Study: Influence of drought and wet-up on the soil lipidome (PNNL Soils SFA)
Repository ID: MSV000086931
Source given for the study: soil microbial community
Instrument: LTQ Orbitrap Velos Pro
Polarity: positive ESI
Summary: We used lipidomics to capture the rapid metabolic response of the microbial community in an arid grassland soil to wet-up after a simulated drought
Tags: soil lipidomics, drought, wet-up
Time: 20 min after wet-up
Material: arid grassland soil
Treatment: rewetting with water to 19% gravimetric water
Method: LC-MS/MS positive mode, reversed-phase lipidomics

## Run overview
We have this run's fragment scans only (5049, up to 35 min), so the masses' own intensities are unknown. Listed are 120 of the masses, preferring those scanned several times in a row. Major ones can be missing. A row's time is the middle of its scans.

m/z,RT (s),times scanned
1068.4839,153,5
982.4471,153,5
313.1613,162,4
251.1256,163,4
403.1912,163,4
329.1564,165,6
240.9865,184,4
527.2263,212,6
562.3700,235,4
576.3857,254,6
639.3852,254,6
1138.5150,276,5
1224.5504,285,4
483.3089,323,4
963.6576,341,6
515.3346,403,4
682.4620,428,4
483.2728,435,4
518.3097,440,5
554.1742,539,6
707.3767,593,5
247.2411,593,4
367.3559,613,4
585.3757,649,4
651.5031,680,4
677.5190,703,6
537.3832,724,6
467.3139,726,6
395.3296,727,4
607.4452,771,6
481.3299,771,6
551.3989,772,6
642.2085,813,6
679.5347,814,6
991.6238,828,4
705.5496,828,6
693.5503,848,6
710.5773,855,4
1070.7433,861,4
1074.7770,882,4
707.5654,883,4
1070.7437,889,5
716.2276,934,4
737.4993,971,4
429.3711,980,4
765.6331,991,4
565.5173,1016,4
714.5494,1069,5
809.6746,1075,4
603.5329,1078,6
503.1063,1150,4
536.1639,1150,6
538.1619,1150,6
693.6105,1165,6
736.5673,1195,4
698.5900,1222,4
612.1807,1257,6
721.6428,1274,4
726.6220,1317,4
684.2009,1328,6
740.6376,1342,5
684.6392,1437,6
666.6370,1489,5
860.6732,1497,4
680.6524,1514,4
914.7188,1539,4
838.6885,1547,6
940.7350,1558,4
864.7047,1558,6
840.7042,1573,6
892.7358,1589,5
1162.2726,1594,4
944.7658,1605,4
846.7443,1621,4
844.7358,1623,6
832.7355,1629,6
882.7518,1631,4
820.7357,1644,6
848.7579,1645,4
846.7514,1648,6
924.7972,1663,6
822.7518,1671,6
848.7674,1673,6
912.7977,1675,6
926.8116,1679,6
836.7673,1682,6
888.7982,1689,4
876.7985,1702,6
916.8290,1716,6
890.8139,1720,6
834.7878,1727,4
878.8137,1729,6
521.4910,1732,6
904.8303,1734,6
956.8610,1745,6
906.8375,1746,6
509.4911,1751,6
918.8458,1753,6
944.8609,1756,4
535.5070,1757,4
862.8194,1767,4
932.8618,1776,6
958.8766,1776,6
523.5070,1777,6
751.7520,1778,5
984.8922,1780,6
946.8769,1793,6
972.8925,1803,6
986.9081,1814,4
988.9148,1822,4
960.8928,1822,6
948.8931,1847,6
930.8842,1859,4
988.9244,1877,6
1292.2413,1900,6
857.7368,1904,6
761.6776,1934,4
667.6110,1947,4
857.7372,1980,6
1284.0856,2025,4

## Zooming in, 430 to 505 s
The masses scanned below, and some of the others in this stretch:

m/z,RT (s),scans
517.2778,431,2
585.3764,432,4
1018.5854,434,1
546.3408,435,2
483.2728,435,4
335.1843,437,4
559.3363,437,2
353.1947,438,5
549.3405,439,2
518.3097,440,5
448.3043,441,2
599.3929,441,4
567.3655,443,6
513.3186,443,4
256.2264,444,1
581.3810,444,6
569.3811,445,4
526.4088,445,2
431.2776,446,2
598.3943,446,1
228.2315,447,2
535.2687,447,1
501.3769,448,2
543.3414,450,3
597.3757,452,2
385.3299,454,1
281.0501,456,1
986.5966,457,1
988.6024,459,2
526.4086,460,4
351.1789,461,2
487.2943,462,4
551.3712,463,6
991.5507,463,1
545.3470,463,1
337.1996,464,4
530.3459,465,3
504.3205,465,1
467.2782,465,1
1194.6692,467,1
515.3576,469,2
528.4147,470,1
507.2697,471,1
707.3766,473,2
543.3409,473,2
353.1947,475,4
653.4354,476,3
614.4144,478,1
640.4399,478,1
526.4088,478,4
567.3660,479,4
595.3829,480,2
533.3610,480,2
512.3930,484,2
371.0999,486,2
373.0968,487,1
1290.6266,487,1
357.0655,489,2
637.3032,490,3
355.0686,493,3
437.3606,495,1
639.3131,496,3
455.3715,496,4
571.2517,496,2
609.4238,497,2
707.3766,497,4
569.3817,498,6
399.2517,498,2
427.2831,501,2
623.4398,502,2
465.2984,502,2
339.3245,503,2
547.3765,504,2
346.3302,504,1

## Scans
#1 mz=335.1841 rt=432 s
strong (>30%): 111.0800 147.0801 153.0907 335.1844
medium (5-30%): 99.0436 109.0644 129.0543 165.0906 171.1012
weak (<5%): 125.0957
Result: Tentative composition C19H27O5+. Estimated probability 0.52.
Peak formulas, by exact mass: 335.1844 C19H27O5+ (precursor) | 171.1012 C9H15O3+ | 165.0906 C10H13O2+ | 153.0907 C9H13O2+ | 147.0801 C10H11O+ | 129.0543 C6H9O3+ | 125.0957 C8H13O+ | 111.0800 C7H11O+ | 109.0644 C7H9O+ | 99.0436 C5H7O2+

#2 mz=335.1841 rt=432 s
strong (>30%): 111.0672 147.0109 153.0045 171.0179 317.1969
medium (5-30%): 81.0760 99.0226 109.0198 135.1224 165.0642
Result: The ion is C19H27O5+. Another ion of the same compound would help confirm this. Some main peaks are unassigned, so the spectrum may be mixed.

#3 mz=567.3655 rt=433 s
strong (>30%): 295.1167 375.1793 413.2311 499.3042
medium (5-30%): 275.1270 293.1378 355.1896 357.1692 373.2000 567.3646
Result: C35H51O6+; most likely C35H50O6 as [M+H]+. No structure assigned. Estimated probability 0.85.
Peak formulas, by exact mass: 567.3646 C35H51O6+ (precursor) | 499.3042 C30H43O6+ | 413.2311 C25H33O5+ | 375.1793 C21H27O6+ | 373.2000 C22H29O5+ | 357.1692 C21H25O5+ | 355.1896 C22H27O4+ | 295.1167 C15H19O6+ | 293.1378 C16H21O5+ | 275.1270 C16H19O4+

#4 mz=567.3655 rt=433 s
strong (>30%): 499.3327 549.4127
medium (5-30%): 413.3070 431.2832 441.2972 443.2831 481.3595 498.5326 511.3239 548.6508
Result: The ion is C35H51O6+. This scan alone may not settle the call. Some main peaks are unassigned, so the spectrum may be mixed.

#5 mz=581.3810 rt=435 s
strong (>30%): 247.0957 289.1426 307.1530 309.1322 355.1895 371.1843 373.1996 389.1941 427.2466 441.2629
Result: Tentative composition C36H53O6+. Estimated probability 0.58.
Peak formulas, by exact mass: 441.2629 C27H37O5+ | 427.2466 C26H35O5+ | 389.1941 C22H29O6+ | 373.1996 C22H29O5+ | 371.1843 C22H27O5+ | 355.1895 C22H27O4+ | 309.1322 C16H21O6+ | 307.1530 C17H23O5+ | 289.1426 C17H21O4+ | 247.0957 C14H15O4+

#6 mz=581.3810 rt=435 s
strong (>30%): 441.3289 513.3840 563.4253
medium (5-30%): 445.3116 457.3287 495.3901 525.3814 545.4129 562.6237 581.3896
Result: Tentative composition C36H53O6+. This scan alone may not settle the call. Some main peaks are unassigned, so the spectrum may be mixed.

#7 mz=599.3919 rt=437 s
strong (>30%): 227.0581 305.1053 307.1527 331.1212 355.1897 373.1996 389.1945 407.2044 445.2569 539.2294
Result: Tentative composition C36H55O7+. Estimated probability 0.74.
Peak formulas, by exact mass: 445.2569 C26H37O6+ | 407.2044 C22H31O7+ | 389.1945 C22H29O6+ | 373.1996 C22H29O5+ | 355.1897 C22H27O4+ | 307.1527 C17H23O5+

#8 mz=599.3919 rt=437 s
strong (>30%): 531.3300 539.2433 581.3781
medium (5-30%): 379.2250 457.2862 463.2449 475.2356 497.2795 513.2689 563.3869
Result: Tentative composition C36H55O7+. Some main peaks are unassigned, so the spectrum may be mixed.

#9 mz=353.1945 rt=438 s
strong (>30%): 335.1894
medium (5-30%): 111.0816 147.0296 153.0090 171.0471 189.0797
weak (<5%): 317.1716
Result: The ion is C19H29O6+. This scan alone may not settle the call. Some main peaks are unassigned, so the spectrum may be mixed.

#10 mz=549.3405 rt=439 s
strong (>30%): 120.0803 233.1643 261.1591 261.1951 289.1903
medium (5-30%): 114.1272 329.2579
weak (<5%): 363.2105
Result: C32H45N4O4+; most likely C32H44N4O4 as [M+H]+. No structure assigned. Estimated probability 0.94. Class: Carboxylic acids and derivatives.
Peak formulas, by exact mass: 329.2579 C21H33N2O+ | 289.1903 C17H25N2O2+ | 261.1951 C16H25N2O+ | 261.1591 C15H21N2O2+ | 233.1643 C14H21N2O+ | 120.0803 C8H10N+ | 114.1272 C7H16N+

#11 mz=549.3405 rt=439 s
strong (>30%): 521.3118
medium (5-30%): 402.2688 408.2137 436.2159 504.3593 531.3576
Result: C32H45N4O4+; most likely C32H44N4O4 as [M+H]+. No structure assigned. Estimated probability 0.87. Class: Carboxylic acids and derivatives. This scan alone may not settle the call.
Peak formulas, by exact mass: 521.3118 C30H41N4O4+ | 408.2137 C23H28N4O3+•

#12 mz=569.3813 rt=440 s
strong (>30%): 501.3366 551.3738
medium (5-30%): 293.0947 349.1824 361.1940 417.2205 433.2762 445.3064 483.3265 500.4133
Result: Tentative composition C35H53O6+. This scan alone may not settle the call. Estimated probability 0.79.
Peak formulas, by exact mass: 551.3738 C35H51O5+ | 501.3366 C34H45O3+
Chance of each structure: CC(C)=CCCC1(C)C(CC=C(C)C)CC2(CC(O)C(C)(C)O)C(=O)C(C(=O)C(C)C)=C3OC(C(C)(C)O)CC31C2=O as [M+H-H2O]+ 0.10 | CC(C)=CCC1=C2OC(C(C)(C)O)CC23CC(CC=C(C)C)C(C)(CCC(=O)C(C)C)C(C(=O)C(C)C)(C1=O)C3=O as [M+H]+ 0.09 | none of these 0.81

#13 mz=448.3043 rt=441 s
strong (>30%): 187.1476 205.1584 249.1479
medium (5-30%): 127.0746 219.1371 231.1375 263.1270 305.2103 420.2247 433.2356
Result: Tentative composition C26H42NO5+. Estimated probability 0.66.
Peak formulas, by exact mass: 305.2103 C19H29O3+ | 263.1270 C15H19O4+ | 249.1479 C15H21O3+ | 231.1375 C15H19O2+ | 219.1371 C14H19O2+ | 205.1584 C14H21O+ | 187.1476 C14H19+ | 127.0746 C7H11O2+

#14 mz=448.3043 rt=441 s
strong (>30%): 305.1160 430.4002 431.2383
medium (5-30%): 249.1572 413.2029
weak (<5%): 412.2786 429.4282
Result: The ion is C26H42NO5+. This scan alone may not settle the call. Some main peaks are unassigned, so the spectrum may be mixed.

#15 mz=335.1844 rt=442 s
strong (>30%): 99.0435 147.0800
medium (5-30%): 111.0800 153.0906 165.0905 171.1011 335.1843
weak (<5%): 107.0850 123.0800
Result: Tentative composition C19H27O5+. Estimated probability 0.52.
Peak formulas, by exact mass: 335.1843 C19H27O5+ (precursor) | 171.1011 C9H15O3+ | 165.0905 C10H13O2+ | 153.0906 C9H13O2+ | 147.0800 C10H11O+ | 123.0800 C8H11O+ | 111.0800 C7H11O+ | 107.0850 C8H11+ | 99.0435 C5H7O2+

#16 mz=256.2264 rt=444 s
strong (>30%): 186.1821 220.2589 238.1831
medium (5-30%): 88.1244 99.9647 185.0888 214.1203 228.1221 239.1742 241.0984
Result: Tentative composition C15H30NO2+. Some main peaks are unassigned, so the spectrum may be mixed.

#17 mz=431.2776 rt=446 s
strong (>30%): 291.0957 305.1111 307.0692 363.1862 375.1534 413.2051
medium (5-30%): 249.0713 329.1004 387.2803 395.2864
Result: The ion is C26H39O5+. This scan alone may not settle the call. Some main peaks are unassigned, so the spectrum may be mixed.

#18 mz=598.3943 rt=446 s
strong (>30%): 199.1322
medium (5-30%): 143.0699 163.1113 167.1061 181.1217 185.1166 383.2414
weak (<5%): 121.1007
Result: Likely ADC toxin 1, CCC1CC2CCC(O2)C(C)C(=O)OC(CC)CC2CCC(O2)C(C)C(=O)OC(C)CC2CCC(O2)C(C)C(=O)O1 (C32H52O9, [M+NH4]+). Estimated probability 0.78. Class: Macrolides and analogues.
Peak formulas, by exact mass: 383.2414 C21H35O6+ | 199.1322 C11H19O3+ | 185.1166 C10H17O3+ | 181.1217 C11H17O2+ | 167.1061 C10H15O2+ | 163.1113 C11H15O+ | 143.0699 C7H11O3+ | 121.1007 C9H13+
Chance of each structure for C32H52O9 [M+NH4]+: ADC toxin 1, CCC1CC2CCC(O2)C(C)C(=O)OC(CC)CC2CCC(O2)C(C)C(=O)OC(C)CC2CCC(O2)C(C)C(=O)O1 0.78 | none of these 0.22

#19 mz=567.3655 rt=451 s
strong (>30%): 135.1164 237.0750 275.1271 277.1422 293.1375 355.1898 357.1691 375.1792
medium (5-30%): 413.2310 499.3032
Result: C35H51O6+; most likely C35H50O6 as [M+H]+. No structure assigned. Estimated probability 0.84.
Peak formulas, by exact mass: 499.3032 C30H43O6+ | 413.2310 C25H33O5+ | 375.1792 C21H27O6+ | 357.1691 C21H25O5+ | 355.1898 C22H27O4+ | 293.1375 C16H21O5+ | 277.1422 C16H21O4+ | 275.1271 C16H19O4+ | 237.0750 C12H13O5+ | 135.1164 C10H15+

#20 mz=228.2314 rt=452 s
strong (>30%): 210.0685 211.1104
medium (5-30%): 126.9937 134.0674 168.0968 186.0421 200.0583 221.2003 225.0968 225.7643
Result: Tentative composition C14H30NO+. This scan alone may not settle the call. Some main peaks are unassigned, so the spectrum may be mixed.

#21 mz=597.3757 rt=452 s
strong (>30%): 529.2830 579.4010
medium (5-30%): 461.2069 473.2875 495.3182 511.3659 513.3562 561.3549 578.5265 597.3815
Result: The ion is C36H53O7+. This scan alone may not settle the call. Some main peaks are unassigned, so the spectrum may be mixed.

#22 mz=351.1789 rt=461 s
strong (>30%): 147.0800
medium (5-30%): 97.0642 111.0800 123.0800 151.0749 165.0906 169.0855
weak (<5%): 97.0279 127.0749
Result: The ion is C19H27O6+. Estimated probability 0.99.
Peak formulas, by exact mass: 169.0855 C9H13O3+ | 165.0906 C10H13O2+ | 151.0749 C9H11O2+ | 147.0800 C10H11O+ | 127.0749 C7H11O2+ | 123.0800 C8H11O+ | 111.0800 C7H11O+ | 97.0642 C6H9O+ | 97.0279 C5H5O2+

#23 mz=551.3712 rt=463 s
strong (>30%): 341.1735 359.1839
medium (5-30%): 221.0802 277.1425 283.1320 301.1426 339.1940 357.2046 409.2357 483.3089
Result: Tentative composition C35H51O5+. Estimated probability 0.76.
Peak formulas, by exact mass: 483.3089 C30H43O5+ | 409.2357 C26H33O4+ | 359.1839 C21H27O5+ | 357.2046 C22H29O4+ | 341.1735 C21H25O4+ | 339.1940 C22H27O3+ | 301.1426 C18H21O4+ | 283.1320 C18H19O3+ | 277.1425 C16H21O4+ | 221.0802 C12H13O4+

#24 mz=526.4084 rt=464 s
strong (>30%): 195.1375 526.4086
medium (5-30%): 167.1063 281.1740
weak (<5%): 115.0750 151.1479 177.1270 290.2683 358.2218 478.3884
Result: Tentative composition C30H56NO6+. Estimated probability 0.66.
Peak formulas, by exact mass: 526.4086 C30H56NO6+ (precursor) | 478.3884 C29H52NO4+ | 358.2218 C18H32NO6+ | 290.2683 C16H36NO3+ | 281.1740 C16H25O4+ | 195.1375 C12H19O2+ | 177.1270 C12H17O+ | 167.1063 C10H15O2+ | 151.1479 C11H19+ | 115.0750 C6H11O2+

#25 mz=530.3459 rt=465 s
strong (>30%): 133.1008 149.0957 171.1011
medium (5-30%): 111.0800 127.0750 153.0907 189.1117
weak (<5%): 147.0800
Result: The ion is C31H48NO6+. Estimated probability 0.92.
Peak formulas, by exact mass: 189.1117 C9H17O4+ | 171.1011 C9H15O3+ | 153.0907 C9H13O2+ | 149.0957 C10H13O+ | 147.0800 C10H11O+ | 133.1008 C10H13+ | 127.0750 C7H11O2+ | 111.0800 C7H11O+

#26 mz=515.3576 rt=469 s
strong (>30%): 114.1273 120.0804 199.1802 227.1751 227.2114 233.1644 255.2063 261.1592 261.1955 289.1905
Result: C29H47N4O4+; most likely C29H46N4O4 as [M+H]+. No structure assigned. Estimated probability 0.94. Class: Carboxylic acids and derivatives.
Peak formulas, by exact mass: 289.1905 C17H25N2O2+ | 261.1955 C16H25N2O+ | 261.1592 C15H21N2O2+ | 255.2063 C14H27N2O2+ | 233.1644 C14H21N2O+ | 227.2114 C13H27N2O+ | 227.1751 C12H23N2O2+ | 199.1802 C11H23N2O+ | 120.0804 C8H10N+ | 114.1273 C7H16N+

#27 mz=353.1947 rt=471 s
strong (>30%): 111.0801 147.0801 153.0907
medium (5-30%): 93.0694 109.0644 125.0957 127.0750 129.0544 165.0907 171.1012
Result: The ion is C19H29O6+. Estimated probability 0.97.
Peak formulas, by exact mass: 171.1012 C9H15O3+ | 165.0907 C10H13O2+ | 153.0907 C9H13O2+ | 147.0801 C10H11O+ | 129.0544 C6H9O3+ | 127.0750 C7H11O2+ | 125.0957 C8H13O+ | 111.0801 C7H11O+ | 109.0644 C7H9O+ | 93.0694 C7H9+

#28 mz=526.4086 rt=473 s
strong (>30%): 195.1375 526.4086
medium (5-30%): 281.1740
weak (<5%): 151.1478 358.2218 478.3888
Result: Tentative composition C30H56NO6+. Estimated probability 0.66.
Peak formulas, by exact mass: 526.4086 C30H56NO6+ (precursor) | 478.3888 C29H52NO4+ | 358.2218 C18H32NO6+ | 281.1740 C16H25O4+ | 195.1375 C12H19O2+ | 151.1478 C11H19+

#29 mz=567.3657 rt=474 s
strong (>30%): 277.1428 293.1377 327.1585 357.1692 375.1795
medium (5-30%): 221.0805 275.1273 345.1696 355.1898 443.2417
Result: The ion is C35H51O6+. Estimated probability 0.98.
Peak formulas, by exact mass: 443.2417 C26H35O6+ | 375.1795 C21H27O6+ | 357.1692 C21H25O5+ | 355.1898 C22H27O4+ | 345.1696 C20H25O5+ | 327.1585 C20H23O4+ | 293.1377 C16H21O5+ | 277.1428 C16H21O4+ | 275.1273 C16H19O4+ | 221.0805 C12H13O4+

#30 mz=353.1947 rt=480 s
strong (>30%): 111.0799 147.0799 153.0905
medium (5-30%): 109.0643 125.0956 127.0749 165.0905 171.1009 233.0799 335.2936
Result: The ion is C19H29O6+. Estimated probability 0.97.
Peak formulas, by exact mass: 171.1009 C9H15O3+ | 165.0905 C10H13O2+ | 153.0905 C9H13O2+ | 147.0799 C10H11O+ | 127.0749 C7H11O2+ | 125.0956 C8H13O+ | 111.0799 C7H11O+ | 109.0643 C7H9O+

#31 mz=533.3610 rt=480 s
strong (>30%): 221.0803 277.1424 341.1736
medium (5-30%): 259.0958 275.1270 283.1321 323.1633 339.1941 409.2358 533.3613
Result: Tentative composition C35H49O4+. Another ion of the same compound would help confirm this. Estimated probability 0.62.
Peak formulas, by exact mass: 533.3613 C35H49O4+ (precursor) | 409.2358 C26H33O4+ | 341.1736 C21H25O4+ | 339.1941 C22H27O3+ | 323.1633 C21H23O3+ | 283.1321 C18H19O3+ | 277.1424 C16H21O4+ | 275.1270 C16H19O4+ | 259.0958 C15H15O4+ | 221.0803 C12H13O4+

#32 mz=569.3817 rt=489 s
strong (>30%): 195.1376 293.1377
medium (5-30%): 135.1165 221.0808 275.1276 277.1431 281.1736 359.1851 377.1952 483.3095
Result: C35H53O6+; most likely C35H52O6 as [M+H]+. No structure assigned. Estimated probability 0.91.
Peak formulas, by exact mass: 483.3095 C30H43O5+ | 377.1952 C21H29O6+ | 359.1851 C21H27O5+ | 293.1377 C16H21O5+ | 281.1736 C16H25O4+ | 277.1431 C16H21O4+ | 275.1276 C16H19O4+ | 221.0808 C12H13O4+ | 195.1376 C12H19O2+ | 135.1165 C10H15+

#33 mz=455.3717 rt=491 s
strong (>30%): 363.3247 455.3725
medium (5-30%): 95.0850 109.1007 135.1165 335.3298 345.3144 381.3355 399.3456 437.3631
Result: Tentative composition C27H51O5+. Estimated probability 0.86.
Peak formulas, by exact mass: 455.3725 C27H51O5+ (precursor) | 437.3631 C27H49O4+ | 399.3456 C24H47O4+ | 381.3355 C24H45O3+ | 363.3247 C24H43O2+ | 345.3144 C24H41O+ | 335.3298 C23H43O+ | 135.1165 C10H15+ | 109.1007 C8H13+ | 95.0850 C7H11+

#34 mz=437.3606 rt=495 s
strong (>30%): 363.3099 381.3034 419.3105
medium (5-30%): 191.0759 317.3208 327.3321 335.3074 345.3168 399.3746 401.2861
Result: Tentative composition C27H49O4+. Another ion of the same compound would help confirm this. Some main peaks are unassigned, so the spectrum may be mixed.

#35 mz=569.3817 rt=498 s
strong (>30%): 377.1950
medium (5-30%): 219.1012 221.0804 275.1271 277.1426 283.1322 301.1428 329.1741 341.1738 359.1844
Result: C35H53O6+; most likely C35H52O6 as [M+H]+. No structure assigned. Estimated probability 0.97.
Peak formulas, by exact mass: 377.1950 C21H29O6+ | 359.1844 C21H27O5+ | 341.1738 C21H25O4+ | 329.1741 C20H25O4+ | 301.1428 C18H21O4+ | 283.1322 C18H19O3+ | 277.1426 C16H21O4+ | 275.1271 C16H19O4+ | 221.0804 C12H13O4+ | 219.1012 C13H15O3+

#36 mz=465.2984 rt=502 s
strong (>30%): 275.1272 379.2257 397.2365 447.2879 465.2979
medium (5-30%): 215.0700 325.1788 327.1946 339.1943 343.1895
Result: Tentative composition C30H41O4+. Estimated probability 0.78.
Peak formulas, by exact mass: 465.2979 C30H41O4+ (precursor) | 447.2879 C30H39O3+ | 397.2365 C25H33O4+ | 379.2257 C25H31O3+ | 343.1895 C21H27O4+ | 339.1943 C22H27O3+ | 327.1946 C21H27O3+ | 325.1788 C21H25O3+ | 275.1272 C16H19O4+ | 215.0700 C13H11O3+

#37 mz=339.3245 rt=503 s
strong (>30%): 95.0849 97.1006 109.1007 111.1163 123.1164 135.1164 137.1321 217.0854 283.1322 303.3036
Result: C22H43O2+; most likely C22H42O2 as [M+H]+. No structure assigned. Estimated probability 0.77.
Peak formulas, by exact mass: 303.3036 C22H39+ | 137.1321 C10H17+ | 135.1164 C10H15+ | 123.1164 C9H15+ | 111.1163 C8H15+ | 109.1007 C8H13+ | 97.1006 C7H13+ | 95.0849 C7H11+

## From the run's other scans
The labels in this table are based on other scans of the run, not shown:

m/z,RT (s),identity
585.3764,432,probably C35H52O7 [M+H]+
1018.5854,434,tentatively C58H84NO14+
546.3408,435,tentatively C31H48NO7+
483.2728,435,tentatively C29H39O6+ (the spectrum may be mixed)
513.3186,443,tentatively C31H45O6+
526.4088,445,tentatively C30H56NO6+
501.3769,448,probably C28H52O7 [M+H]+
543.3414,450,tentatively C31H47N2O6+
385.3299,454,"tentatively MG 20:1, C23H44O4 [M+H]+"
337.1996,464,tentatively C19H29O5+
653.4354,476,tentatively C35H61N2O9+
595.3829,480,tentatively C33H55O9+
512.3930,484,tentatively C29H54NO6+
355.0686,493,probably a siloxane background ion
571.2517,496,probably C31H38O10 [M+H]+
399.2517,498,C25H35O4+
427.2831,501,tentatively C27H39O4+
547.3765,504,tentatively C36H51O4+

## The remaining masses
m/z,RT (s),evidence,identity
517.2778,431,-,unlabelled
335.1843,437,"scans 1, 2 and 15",tentatively C19H27O5+
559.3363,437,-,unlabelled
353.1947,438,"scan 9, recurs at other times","probably C19H29O6+ (the spectrum may be mixed) (perhaps background, or a peak's tail)"
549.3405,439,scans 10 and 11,probably C32H44N4O4 [M+H]+
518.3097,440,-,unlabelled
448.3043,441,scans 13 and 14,tentatively C26H42NO5+
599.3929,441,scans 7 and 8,tentatively C36H55O7+
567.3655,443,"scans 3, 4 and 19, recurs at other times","probably C35H50O6 [M+H]+ (perhaps background, or a peak's tail)"
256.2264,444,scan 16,tentatively C15H30NO2+ (the spectrum may be mixed)
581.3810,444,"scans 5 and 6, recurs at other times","tentatively C36H53O6+ (perhaps background, or a peak's tail)"
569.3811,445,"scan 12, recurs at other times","tentatively C35H53O6+ (perhaps background, or a peak's tail)"
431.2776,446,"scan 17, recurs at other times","probably C26H39O5+ (the spectrum may be mixed) (perhaps background, or a peak's tail)"
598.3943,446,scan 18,"likely ADC toxin 1, C32H52O9 [M+NH4]+"
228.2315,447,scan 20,tentatively C14H30NO+ (the spectrum may be mixed)
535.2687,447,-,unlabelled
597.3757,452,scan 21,probably C36H53O7+ (the spectrum may be mixed)
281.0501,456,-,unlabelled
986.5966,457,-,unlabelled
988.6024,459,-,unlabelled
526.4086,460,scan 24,tentatively C30H56NO6+
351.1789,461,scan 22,C19H27O6+
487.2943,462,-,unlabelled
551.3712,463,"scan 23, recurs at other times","tentatively C35H51O5+ (perhaps background, or a peak's tail)"
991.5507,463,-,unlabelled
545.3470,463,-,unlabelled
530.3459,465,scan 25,C31H48NO6+
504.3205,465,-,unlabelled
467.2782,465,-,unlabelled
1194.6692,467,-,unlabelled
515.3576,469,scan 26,probably C29H46N4O4 [M+H]+
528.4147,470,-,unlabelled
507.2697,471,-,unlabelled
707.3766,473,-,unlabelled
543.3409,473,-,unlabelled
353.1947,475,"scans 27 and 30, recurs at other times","C19H29O6+ (perhaps background, or a peak's tail)"
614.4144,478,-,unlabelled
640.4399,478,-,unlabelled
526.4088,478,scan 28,tentatively C30H56NO6+
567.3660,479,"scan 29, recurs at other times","C35H51O6+ (perhaps background, or a peak's tail)"
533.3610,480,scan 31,tentatively C35H49O4+
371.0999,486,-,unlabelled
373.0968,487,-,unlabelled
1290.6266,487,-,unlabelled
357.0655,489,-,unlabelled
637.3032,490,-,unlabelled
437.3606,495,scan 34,tentatively C27H49O4+ (the spectrum may be mixed)
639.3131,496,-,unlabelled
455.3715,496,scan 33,tentatively C27H51O5+
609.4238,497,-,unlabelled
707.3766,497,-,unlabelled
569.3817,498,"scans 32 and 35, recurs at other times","probably C35H52O6 [M+H]+ (perhaps background, or a peak's tail)"
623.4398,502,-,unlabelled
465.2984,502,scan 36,tentatively C30H41O4+
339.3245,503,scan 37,probably C22H42O2 [M+H]+
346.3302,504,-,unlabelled